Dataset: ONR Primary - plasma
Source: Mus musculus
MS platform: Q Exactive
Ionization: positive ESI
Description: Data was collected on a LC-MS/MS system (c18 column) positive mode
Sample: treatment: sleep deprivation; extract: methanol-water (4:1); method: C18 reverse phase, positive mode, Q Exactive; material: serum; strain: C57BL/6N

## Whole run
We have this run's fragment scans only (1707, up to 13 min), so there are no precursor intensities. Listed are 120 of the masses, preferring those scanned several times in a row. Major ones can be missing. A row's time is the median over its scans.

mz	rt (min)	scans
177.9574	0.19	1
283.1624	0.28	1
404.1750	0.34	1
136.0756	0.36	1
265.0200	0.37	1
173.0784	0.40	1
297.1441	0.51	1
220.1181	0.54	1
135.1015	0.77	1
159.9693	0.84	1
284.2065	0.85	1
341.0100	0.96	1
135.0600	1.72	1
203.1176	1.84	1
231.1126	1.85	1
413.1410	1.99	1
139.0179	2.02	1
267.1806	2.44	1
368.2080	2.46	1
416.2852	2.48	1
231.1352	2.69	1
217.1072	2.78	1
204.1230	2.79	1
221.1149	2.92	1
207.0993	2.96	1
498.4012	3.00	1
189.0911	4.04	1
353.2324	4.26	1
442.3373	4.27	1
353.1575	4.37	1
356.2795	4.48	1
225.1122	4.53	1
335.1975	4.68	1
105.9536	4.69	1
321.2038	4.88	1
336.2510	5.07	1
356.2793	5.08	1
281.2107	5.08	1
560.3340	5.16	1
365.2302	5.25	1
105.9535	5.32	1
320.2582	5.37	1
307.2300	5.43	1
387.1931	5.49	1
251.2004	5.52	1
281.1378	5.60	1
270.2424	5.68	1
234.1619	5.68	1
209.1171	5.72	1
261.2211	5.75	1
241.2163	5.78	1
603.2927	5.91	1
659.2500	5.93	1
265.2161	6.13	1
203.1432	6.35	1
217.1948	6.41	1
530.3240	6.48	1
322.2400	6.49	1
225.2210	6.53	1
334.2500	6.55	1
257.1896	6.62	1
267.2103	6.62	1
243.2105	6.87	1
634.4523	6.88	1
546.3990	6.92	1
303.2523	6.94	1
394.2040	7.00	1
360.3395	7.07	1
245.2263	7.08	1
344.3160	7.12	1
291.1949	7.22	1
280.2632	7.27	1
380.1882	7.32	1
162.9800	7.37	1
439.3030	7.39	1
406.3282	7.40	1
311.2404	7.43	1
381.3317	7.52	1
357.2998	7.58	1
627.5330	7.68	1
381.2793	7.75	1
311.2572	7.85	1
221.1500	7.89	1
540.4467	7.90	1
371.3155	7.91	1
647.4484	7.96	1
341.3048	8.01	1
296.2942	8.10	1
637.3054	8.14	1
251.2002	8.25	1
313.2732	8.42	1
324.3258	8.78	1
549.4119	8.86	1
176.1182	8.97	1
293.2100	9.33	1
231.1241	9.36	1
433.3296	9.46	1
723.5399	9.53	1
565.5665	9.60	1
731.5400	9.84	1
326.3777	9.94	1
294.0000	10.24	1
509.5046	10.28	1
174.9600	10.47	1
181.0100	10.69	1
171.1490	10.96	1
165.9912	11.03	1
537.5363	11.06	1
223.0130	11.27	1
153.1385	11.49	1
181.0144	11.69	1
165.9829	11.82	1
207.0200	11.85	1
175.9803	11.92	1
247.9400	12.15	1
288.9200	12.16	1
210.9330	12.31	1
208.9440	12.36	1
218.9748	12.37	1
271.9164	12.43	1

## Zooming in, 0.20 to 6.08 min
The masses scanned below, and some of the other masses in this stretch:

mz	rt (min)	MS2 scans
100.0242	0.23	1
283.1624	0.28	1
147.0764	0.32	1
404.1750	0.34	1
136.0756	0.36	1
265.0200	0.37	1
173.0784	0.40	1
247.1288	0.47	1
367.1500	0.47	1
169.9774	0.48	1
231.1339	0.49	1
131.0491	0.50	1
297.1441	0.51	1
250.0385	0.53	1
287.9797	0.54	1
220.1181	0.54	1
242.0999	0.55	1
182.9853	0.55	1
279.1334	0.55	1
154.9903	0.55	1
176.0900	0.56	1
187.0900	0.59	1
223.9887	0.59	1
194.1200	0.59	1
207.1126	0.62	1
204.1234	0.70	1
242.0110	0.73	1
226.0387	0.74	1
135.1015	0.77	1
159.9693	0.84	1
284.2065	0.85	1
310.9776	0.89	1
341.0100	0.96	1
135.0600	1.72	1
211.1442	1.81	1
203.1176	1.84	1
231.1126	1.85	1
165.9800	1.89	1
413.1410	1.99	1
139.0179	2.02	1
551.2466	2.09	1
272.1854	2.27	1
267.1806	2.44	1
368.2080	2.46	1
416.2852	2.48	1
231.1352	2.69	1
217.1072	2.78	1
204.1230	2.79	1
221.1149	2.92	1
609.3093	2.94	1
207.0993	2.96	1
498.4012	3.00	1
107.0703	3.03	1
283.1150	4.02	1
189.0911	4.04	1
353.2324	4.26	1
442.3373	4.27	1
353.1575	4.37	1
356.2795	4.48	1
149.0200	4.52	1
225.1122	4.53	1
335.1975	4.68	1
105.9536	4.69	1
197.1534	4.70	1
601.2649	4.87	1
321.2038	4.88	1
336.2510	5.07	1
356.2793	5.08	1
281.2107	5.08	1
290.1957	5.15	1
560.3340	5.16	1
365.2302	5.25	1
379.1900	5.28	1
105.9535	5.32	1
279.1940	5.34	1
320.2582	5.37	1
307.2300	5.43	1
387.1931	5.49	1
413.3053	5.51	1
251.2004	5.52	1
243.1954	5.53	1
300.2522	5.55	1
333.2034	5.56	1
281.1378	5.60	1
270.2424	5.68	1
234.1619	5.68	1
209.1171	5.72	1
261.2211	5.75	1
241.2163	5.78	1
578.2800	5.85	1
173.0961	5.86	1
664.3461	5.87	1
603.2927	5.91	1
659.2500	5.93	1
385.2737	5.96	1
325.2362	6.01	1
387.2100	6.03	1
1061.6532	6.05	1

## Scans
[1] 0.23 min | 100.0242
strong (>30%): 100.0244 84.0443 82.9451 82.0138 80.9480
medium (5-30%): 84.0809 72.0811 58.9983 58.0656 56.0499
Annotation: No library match. No confident formula. Losses from the precursor: H2O to 82.0138.

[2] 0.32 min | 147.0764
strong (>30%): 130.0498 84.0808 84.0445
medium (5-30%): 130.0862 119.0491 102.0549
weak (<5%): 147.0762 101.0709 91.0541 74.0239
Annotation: [M+H]+ of C5H10N2O3, probably Glutamine, NC(=O)CCC(N)C(=O)O. Confidence 0.89.
Peaks: 84.0445 = C4H6NO+; 101.0709 = C4H9N2O+; 102.0549 = C4H8NO2+; 130.0498 = C5H8NO3+; 147.0762 = precursor
Chance of each structure for C5H10N2O3 [M+H]+: 0.89 Glutamine, NC(=O)CCC(N)C(=O)O; 0.11 not listed

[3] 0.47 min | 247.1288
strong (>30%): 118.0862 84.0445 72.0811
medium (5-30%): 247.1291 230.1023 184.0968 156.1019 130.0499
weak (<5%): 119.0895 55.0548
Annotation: [M+H]+ of C10H18N2O5, probably gamma-glutamylvaline, CC(C)C(NC(=O)CCC(N)C(=O)O)C(=O)O. Confidence 0.71.
Peaks: 72.0811 = C4H10N+ valine immonium; 84.0445 = C4H6NO+; 118.0862 = C5H12NO2+ (piece *NC(C(=O)O)C(C)C); 130.0499 = C5H8NO3+ (piece *C(=O)CCC(N)C(=O)O); 156.1019 = C8H14NO2+; 184.0968 = C9H14NO3+; 230.1023 = C10H16NO5+; 247.1291 = precursor
Chance of each structure for C10H18N2O5 [M+H]+: 0.71 gamma-glutamylvaline, CC(C)C(NC(=O)CCC(N)C(=O)O)C(=O)O; 0.04 2-amino-5-[[(1S)-1-carboxybutyl]amino]-5-oxopentanoic acid, CCCC(NC(=O)CCC(N)C(=O)O)C(=O)O; 0.25 not listed

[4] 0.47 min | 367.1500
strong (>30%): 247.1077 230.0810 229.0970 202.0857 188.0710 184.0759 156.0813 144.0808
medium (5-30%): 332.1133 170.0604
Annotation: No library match. Tentative formulas, best first: C17H23N2O7+, score 0.91. Assuming C17H23N2O7+: fragment formulas: 332.1133 C17H18NO6+, 247.1077 C13H15N2O3+, 230.0810 C13H12NO3+, 229.0970 C13H13N2O2+, 202.0857 C12H12NO2+, 188.0710 C11H10NO2+, 184.0759 C12H10NO+, 170.0604 C11H8NO+, 156.0813 C11H10N+, 144.0808 C10H10N+. Losses from the precursor: H2O + NH3 to 332.1133.

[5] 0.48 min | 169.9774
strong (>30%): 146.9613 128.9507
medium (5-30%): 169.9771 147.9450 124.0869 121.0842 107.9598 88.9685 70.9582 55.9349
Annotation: Reads as inorganic or metal-containing ion. Confidence 0.80.

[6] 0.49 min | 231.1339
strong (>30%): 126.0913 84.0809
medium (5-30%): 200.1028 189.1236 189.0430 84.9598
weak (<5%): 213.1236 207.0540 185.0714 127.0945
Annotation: [M+H]+ of C10H18N2O4, probably N,N'-Diacetyl-lysine, CC(=O)NCCCCC(NC(C)=O)C(=O)O. Confidence 0.76. Likely class: Carboxylic acids and derivatives.
Peaks: 84.0809 = C5H10N+; 126.0913 = C7H12NO+; 189.1236 = C8H17N2O3+
Chance of each structure for C10H18N2O4 [M+H]+: 0.76 N,N'-Diacetyl-lysine, CC(=O)NCCCCC(NC(C)=O)C(=O)O; 0.24 not listed

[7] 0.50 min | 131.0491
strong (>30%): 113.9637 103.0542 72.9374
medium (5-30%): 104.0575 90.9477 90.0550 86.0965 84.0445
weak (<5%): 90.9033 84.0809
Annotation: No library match. No confident formula. Losses from the precursor: CO to 103.0542. Small ions: 103.0542 C8H7+.

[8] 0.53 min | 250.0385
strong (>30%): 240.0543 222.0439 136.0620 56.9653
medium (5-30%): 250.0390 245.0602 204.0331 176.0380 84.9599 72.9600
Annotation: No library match. No confident formula. Losses from the precursor: CO to 222.0439, CH2O2 to 204.0331, C2H2O3 to 176.0380. Small ions: 136.0620 C5H6N5+. Possible markers: 136.0620 (protonated adenine).

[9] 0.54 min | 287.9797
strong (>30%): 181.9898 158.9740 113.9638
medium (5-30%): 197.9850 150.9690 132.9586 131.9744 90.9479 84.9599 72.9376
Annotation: Reads as inorganic or metal-containing ion. Confidence 0.80.

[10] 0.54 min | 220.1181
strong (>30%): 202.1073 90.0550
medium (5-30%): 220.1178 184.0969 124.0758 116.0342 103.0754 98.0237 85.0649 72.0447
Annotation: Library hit: pantothenic acid; C9H17NO5; [M+H]+; N(CCC(=O)O)C(=O)C(O)C(C)(C)CO. Regioisomers cannot be ruled out by MS2.
Peaks: 72.0447 = C3H6NO+; 85.0649 = C5H9O+; 90.0550 = C3H8NO2+; 98.0237 = C4H4NO2+; 103.0754 = C5H11O2+ (piece *C(O)C(C)(C)CO); 116.0342 = C4H6NO3+ (piece *C(=O)NCCC(=O)O); 124.0758 = C7H10NO+; 184.0969 = C9H14NO3+; 202.1073 = C9H16NO4+; 220.1178 = precursor

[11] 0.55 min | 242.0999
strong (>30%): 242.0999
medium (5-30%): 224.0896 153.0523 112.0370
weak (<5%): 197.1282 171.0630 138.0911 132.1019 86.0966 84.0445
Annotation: Elutes with scan 10, and together they fit one molecule, C9H17NO5, as [M+H]+ there and [M+Na]+ here. [M+Na]+ of C9H17NO5, probably pantothenic acid, CC(C)(CO)C(O)C(=O)NCCC(=O)O. Confidence 0.83.
Peaks: 84.0445 = C4H6NO+; 86.0966 = C5H12N+; 112.0370 = C3H7NNaO2+; 132.1019 = C6H14NO2+; 138.0911 = C8H12NO+; 153.0523 = C6H10NaO3+; 171.0630 = C6H12NaO4+; 224.0896 = C9H15NNaO4+; 242.0999 = precursor
Chance of each structure for C9H17NO5 [M+Na]+: 0.83 pantothenic acid, CC(C)(CO)C(O)C(=O)NCCC(=O)O; 0.17 not listed

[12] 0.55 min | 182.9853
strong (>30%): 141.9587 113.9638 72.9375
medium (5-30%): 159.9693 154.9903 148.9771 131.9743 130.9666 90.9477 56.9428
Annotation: Reads as inorganic or metal-containing ion. Confidence 0.80.

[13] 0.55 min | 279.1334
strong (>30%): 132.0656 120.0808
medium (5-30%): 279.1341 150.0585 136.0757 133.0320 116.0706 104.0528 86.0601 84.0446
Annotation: Likely NC(Cc1ccccc1)C(=O)N1CC(O)CC1C(=O)O or a close isomer (C14H18N2O4, [M+H]+). Confidence 0.75.
Peaks: 84.0446 = C4H6NO+; 86.0601 = C4H8NO+; 116.0706 = C5H10NO2+; 120.0808 = C8H10N+; 132.0656 = C5H10NO3+; 136.0757 = C8H10NO+; 279.1341 = precursor

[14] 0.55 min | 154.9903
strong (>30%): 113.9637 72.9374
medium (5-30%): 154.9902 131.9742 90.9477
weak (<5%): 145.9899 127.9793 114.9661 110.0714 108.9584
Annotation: Reads as inorganic or metal-containing ion. Confidence 0.80.

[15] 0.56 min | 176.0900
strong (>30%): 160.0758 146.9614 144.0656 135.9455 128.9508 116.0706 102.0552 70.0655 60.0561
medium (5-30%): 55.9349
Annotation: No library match. No confident formula. Small ions: 144.0656 C6H10NO3+, 116.0706 C5H10NO2+, 102.0552 C4H8NO2+.

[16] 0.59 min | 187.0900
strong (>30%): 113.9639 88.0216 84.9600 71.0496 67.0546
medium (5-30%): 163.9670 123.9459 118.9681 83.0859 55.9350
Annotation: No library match. No confident formula. Small ions: 83.0859 C6H11+, 71.0496 C4H7O+, 67.0546 C5H7+.

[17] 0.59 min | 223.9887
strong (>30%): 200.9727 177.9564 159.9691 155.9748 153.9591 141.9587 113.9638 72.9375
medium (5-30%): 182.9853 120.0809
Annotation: Reads as inorganic or metal-containing ion. Confidence 0.80.

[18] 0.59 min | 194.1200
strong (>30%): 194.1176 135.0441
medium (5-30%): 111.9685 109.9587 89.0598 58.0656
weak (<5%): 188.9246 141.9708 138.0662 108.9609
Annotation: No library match. No confident formula. Small ions: 89.0598 C4H9O2+, 58.0656 C3H8N+. Possible markers: 89.0598 (polyethylene glycol unit).

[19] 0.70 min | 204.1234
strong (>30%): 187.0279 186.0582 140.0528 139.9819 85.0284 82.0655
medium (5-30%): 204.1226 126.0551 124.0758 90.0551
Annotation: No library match. No confident formula. Small ions: 90.0551 C3H8NO2+, 85.0284 C4H5O2+, 82.0655 C5H8N+.

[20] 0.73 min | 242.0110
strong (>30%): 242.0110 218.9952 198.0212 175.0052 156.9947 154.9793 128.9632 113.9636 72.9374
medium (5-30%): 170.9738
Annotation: Probably not a sample metabolite as such: iron adduct ion, FeC8H12NO4+. Confidence 0.91.

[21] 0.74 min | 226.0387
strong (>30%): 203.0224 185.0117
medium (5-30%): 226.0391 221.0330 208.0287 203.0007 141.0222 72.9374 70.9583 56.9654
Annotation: Reads as metal adduct ion. Confidence 0.80.

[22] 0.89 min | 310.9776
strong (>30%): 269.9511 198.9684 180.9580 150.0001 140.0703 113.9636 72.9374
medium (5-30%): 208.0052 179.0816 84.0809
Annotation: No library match. No confident formula. Small ions: 84.0809 C5H10N+. Possible markers: 84.0809 (lysine or pipecolate immonium).

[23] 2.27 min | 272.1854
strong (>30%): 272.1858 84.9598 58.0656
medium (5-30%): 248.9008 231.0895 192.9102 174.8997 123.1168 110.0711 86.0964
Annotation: Ion C14H26NO4+, likely [M+H]+ of C14H25NO4; structure open.

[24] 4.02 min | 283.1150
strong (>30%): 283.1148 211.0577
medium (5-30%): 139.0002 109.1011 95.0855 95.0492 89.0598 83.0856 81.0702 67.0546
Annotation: Ion formula probably C12H20NaO6+. This spectrum alone may not be enough to confirm it. Confidence 0.53.
Peaks: 67.0546 = C5H7+; 81.0702 = C6H9+; 83.0856 = C6H11+; 89.0598 = C4H9O2+; 95.0492 = C6H7O+; 95.0855 = C7H11+; 109.1011 = C8H13+; 139.0002 = C4H4NaO4+; 211.0577 = C8H12NaO5+; 283.1148 = precursor

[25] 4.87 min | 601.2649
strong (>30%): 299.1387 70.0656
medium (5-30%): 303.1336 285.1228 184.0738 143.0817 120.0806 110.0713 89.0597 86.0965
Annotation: Ion C33H37N4O7+, likely [M+H]+ of C33H36N4O7; structure open. This scan alone may not settle the call. Confidence 0.86.
Peaks: 70.0656 = C4H8N+; 86.0965 = C5H12N+; 110.0713 = C5H8N3+; 120.0806 = C8H10N+; 143.0817 = C6H11N2O2+; 285.1228 = C16H17N2O3+; 299.1387 = C17H19N2O3+; 303.1336 = C16H19N2O4+

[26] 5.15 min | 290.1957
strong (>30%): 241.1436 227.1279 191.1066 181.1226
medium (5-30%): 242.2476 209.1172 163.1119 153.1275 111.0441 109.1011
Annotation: The ion is C14H28NO5+. Confidence 1.00.
Peaks: 109.1011 = C8H13+; 111.0441 = C6H7O2+; 153.1275 = C10H17O+; 163.1119 = C11H15O+; 181.1226 = C11H17O2+; 191.1066 = C12H15O2+; 209.1172 = C12H17O3+; 227.1279 = C12H19O4+; 241.1436 = C13H21O4+

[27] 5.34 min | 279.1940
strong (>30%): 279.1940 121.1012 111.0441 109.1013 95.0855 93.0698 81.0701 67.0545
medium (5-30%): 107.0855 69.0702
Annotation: The ion is C17H27O3+. Confidence 0.99.
Peaks: 67.0545 = C5H7+; 69.0702 = C5H9+; 81.0701 = C6H9+; 93.0698 = C7H9+; 95.0855 = C7H11+; 107.0855 = C8H11+; 109.1013 = C8H13+; 111.0441 = C6H7O2+; 121.1012 = C9H13+; 279.1940 = precursor

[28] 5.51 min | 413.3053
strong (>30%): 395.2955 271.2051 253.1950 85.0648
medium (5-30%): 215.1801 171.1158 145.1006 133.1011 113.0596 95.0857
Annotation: The ion is C27H41O3+. Confidence 1.00.
Peaks: 85.0648 = C5H9O+; 95.0857 = C7H11+; 113.0596 = C6H9O2+; 133.1011 = C10H13+; 145.1006 = C11H13+; 215.1801 = C16H23+; 253.1950 = C19H25+; 271.2051 = C19H27O+; 395.2955 = C27H39O2+

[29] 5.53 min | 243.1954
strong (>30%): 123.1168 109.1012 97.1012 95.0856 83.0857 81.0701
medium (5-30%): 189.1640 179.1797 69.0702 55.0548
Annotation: Ion C14H27O3+, likely [M+H]+ of C14H26O3; structure open. Confidence 0.92.
Peaks: 55.0548 = C4H7+; 69.0702 = C5H9+; 81.0701 = C6H9+; 83.0857 = C6H11+; 95.0856 = C7H11+; 97.1012 = C7H13+; 109.1012 = C8H13+; 123.1168 = C9H15+; 179.1797 = C13H23+; 189.1640 = C14H21+
Chance of each structure for C14H26O3 [M+H]+: 0.12 13-keto myristic acid, CC(=O)CCCCCCCCCCCC(=O)O; 0.88 not listed

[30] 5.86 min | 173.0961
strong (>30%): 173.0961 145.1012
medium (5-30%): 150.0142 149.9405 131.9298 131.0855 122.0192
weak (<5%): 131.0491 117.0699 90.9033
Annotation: The ion is C12H13O+. Confidence 0.95.
Peaks: 117.0699 = C9H9+; 131.0491 = C9H7O+; 131.0855 = C10H11+; 145.1012 = C11H13+; 173.0961 = precursor

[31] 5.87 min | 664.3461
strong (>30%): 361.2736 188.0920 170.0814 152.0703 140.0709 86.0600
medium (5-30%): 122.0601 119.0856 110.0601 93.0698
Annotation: Ion C31H55NO12P+, likely [M+H]+ of C31H54NO12P; structure open. Confidence 0.91.
Peaks: 86.0600 = C4H8NO+; 93.0698 = C7H9+; 110.0601 = C6H8NO+; 119.0856 = C9H11+; 122.0601 = C7H8NO+; 140.0709 = C7H10NO2+; 152.0703 = C8H10NO2+; 170.0814 = C8H12NO3+; 188.0920 = C8H14NO4+; 361.2736 = C23H37O3+
Chance of each structure for C31H54NO12P [M+H]+: 0.14 CCCCCC=CCC=CCC=CCC=CCCCC(=O)OC(CO)COP(=O)(O)OCCNCC1(O)OCC(O)C(O)C1O (in silico); 0.08 CCCCCC=CCC=CCC=CCC=CCCCC(=O)OCC(O)COP(=O)(O)OCCNCC1(O)OCC(O)C(O)C1O (in silico); 0.78 not listed

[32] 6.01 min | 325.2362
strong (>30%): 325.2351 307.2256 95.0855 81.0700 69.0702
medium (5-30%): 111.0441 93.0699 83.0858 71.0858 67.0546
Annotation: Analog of FA 18:3;O; mass difference +30.0106, +CH2O. Ion C19H33O4+, neutral C19H32O4. Treat the relationship as a lead only.
Peaks: 67.0546 = C5H7+; 69.0702 = C5H9+; 71.0858 = C5H11+; 81.0700 = C6H9+; 83.0858 = C6H11+; 93.0699 = C7H9+; 95.0855 = C7H11+; 111.0441 = C6H7O2+; 307.2256 = C19H31O3+; 325.2351 = precursor

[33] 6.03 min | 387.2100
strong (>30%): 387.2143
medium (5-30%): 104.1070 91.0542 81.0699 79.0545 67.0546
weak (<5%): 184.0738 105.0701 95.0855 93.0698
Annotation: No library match. Tentative formulas, best first: C22H31N2O2S+, score 0.25. Small ions: 105.0701 C8H9+, 104.1070 C5H14NO+, 95.0855 C7H11+, 93.0698 C7H9+, 91.0542 C7H7+, 81.0699 C6H9+, 79.0545 C6H7+, 67.0546 C5H7+. Possible markers: 104.1070 (choline), 91.0542 (benzyl or tropylium).

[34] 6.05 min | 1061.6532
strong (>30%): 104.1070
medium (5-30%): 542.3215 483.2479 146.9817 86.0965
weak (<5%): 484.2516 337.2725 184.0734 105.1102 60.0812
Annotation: The ion is C52H100N2NaO14P2+. Confidence 0.91. Likely class: Glycerophospholipids.
Peaks: 86.0965 = C5H12N+; 104.1070 = C5H14NO+; 146.9817 = C2H5NaO4P+

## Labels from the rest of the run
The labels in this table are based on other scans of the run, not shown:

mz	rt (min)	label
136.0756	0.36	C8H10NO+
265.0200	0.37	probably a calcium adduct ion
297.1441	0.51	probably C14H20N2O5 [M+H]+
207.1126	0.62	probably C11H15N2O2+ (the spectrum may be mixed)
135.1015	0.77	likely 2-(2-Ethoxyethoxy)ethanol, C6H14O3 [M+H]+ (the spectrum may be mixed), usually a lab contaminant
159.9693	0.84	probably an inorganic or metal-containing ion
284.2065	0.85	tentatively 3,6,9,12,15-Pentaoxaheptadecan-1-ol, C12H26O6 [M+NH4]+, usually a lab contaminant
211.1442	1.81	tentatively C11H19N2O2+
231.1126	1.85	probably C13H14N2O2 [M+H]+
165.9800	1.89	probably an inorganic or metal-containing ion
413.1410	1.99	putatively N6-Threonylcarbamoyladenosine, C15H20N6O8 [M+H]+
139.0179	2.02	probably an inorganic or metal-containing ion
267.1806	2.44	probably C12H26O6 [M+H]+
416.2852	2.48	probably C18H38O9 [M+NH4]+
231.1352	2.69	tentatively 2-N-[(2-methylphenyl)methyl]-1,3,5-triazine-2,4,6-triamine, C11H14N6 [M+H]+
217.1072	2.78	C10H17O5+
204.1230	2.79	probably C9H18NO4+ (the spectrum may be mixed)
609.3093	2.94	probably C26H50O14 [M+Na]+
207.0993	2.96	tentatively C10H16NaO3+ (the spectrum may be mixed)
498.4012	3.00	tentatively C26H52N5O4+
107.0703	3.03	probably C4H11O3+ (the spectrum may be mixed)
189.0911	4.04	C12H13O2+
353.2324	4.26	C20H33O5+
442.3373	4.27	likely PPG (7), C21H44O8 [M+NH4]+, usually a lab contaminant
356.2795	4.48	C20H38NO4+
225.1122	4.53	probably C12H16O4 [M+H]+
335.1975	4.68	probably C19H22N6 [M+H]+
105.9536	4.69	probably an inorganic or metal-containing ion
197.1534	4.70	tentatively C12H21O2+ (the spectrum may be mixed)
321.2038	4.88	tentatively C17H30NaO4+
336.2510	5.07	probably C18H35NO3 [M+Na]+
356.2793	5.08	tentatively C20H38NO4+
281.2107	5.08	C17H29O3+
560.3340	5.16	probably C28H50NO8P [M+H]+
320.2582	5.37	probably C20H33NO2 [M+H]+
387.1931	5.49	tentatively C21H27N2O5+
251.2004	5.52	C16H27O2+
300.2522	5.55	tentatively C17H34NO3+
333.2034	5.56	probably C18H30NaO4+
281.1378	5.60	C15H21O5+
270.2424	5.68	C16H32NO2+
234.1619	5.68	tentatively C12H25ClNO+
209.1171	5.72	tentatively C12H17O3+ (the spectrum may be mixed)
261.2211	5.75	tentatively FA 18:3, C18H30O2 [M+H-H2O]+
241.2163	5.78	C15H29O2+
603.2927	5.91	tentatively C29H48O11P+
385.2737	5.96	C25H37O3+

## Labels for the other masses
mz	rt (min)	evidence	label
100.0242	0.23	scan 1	unknown
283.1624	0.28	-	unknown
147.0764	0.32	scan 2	likely Glutamine, C5H10N2O3 [M+H]+
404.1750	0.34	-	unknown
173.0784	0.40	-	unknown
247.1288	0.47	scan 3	likely gamma-glutamylvaline, C10H18N2O5 [M+H]+
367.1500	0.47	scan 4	unknown
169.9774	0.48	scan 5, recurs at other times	probably an inorganic or metal-containing ion (perhaps background, or a peak's tail)
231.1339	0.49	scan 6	likely N,N'-Diacetyl-lysine, C10H18N2O4 [M+H]+
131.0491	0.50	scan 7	unknown
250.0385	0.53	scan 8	unknown
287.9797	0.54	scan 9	probably an inorganic or metal-containing ion
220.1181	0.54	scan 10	putatively pantothenic acid, C9H17NO5 [M+H]+
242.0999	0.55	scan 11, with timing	probably [M+Na]+ of the molecule that gives 220.1181 (putatively pantothenic acid)
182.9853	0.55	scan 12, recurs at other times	probably an inorganic or metal-containing ion (perhaps background, or a peak's tail)
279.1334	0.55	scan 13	likely NC(Cc1ccccc1)C(=O)N1CC(O)CC1C(=O)O or an isomer, C14H18N2O4 [M+H]+
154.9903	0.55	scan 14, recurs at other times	probably an inorganic or metal-containing ion (perhaps background, or a peak's tail)
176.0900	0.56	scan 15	unknown
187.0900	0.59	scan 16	unknown
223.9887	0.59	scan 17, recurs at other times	probably an inorganic or metal-containing ion (perhaps background, or a peak's tail)
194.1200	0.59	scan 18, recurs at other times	unknown (perhaps background, or a peak's tail)
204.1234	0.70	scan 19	unknown
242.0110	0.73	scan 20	probably an iron adduct ion
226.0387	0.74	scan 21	probably a metal adduct ion
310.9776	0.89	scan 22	unknown
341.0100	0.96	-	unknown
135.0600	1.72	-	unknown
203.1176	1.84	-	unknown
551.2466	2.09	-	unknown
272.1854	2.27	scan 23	probably C14H25NO4 [M+H]+
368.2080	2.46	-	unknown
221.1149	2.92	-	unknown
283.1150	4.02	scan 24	tentatively C12H20NaO6+
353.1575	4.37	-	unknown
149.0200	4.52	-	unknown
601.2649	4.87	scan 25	probably C33H36N4O7 [M+H]+
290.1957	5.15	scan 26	C14H28NO5+
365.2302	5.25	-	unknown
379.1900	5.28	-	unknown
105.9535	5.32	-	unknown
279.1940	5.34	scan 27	C17H27O3+
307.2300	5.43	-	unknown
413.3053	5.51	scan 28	C27H41O3+
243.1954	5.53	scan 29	probably C14H26O3 [M+H]+
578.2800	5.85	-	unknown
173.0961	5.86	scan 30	C12H13O+
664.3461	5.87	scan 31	probably C31H54NO12P [M+H]+
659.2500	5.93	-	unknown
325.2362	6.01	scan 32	C19H33O4+
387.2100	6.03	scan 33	unknown
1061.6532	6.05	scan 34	C52H100N2NaO14P2+

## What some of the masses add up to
- At 0.54 min, 2 masses probably come from one molecule, putatively pantothenic acid (C9H17NO5): 220.1181 [M+H]+ and 242.0999 [M+Na]+.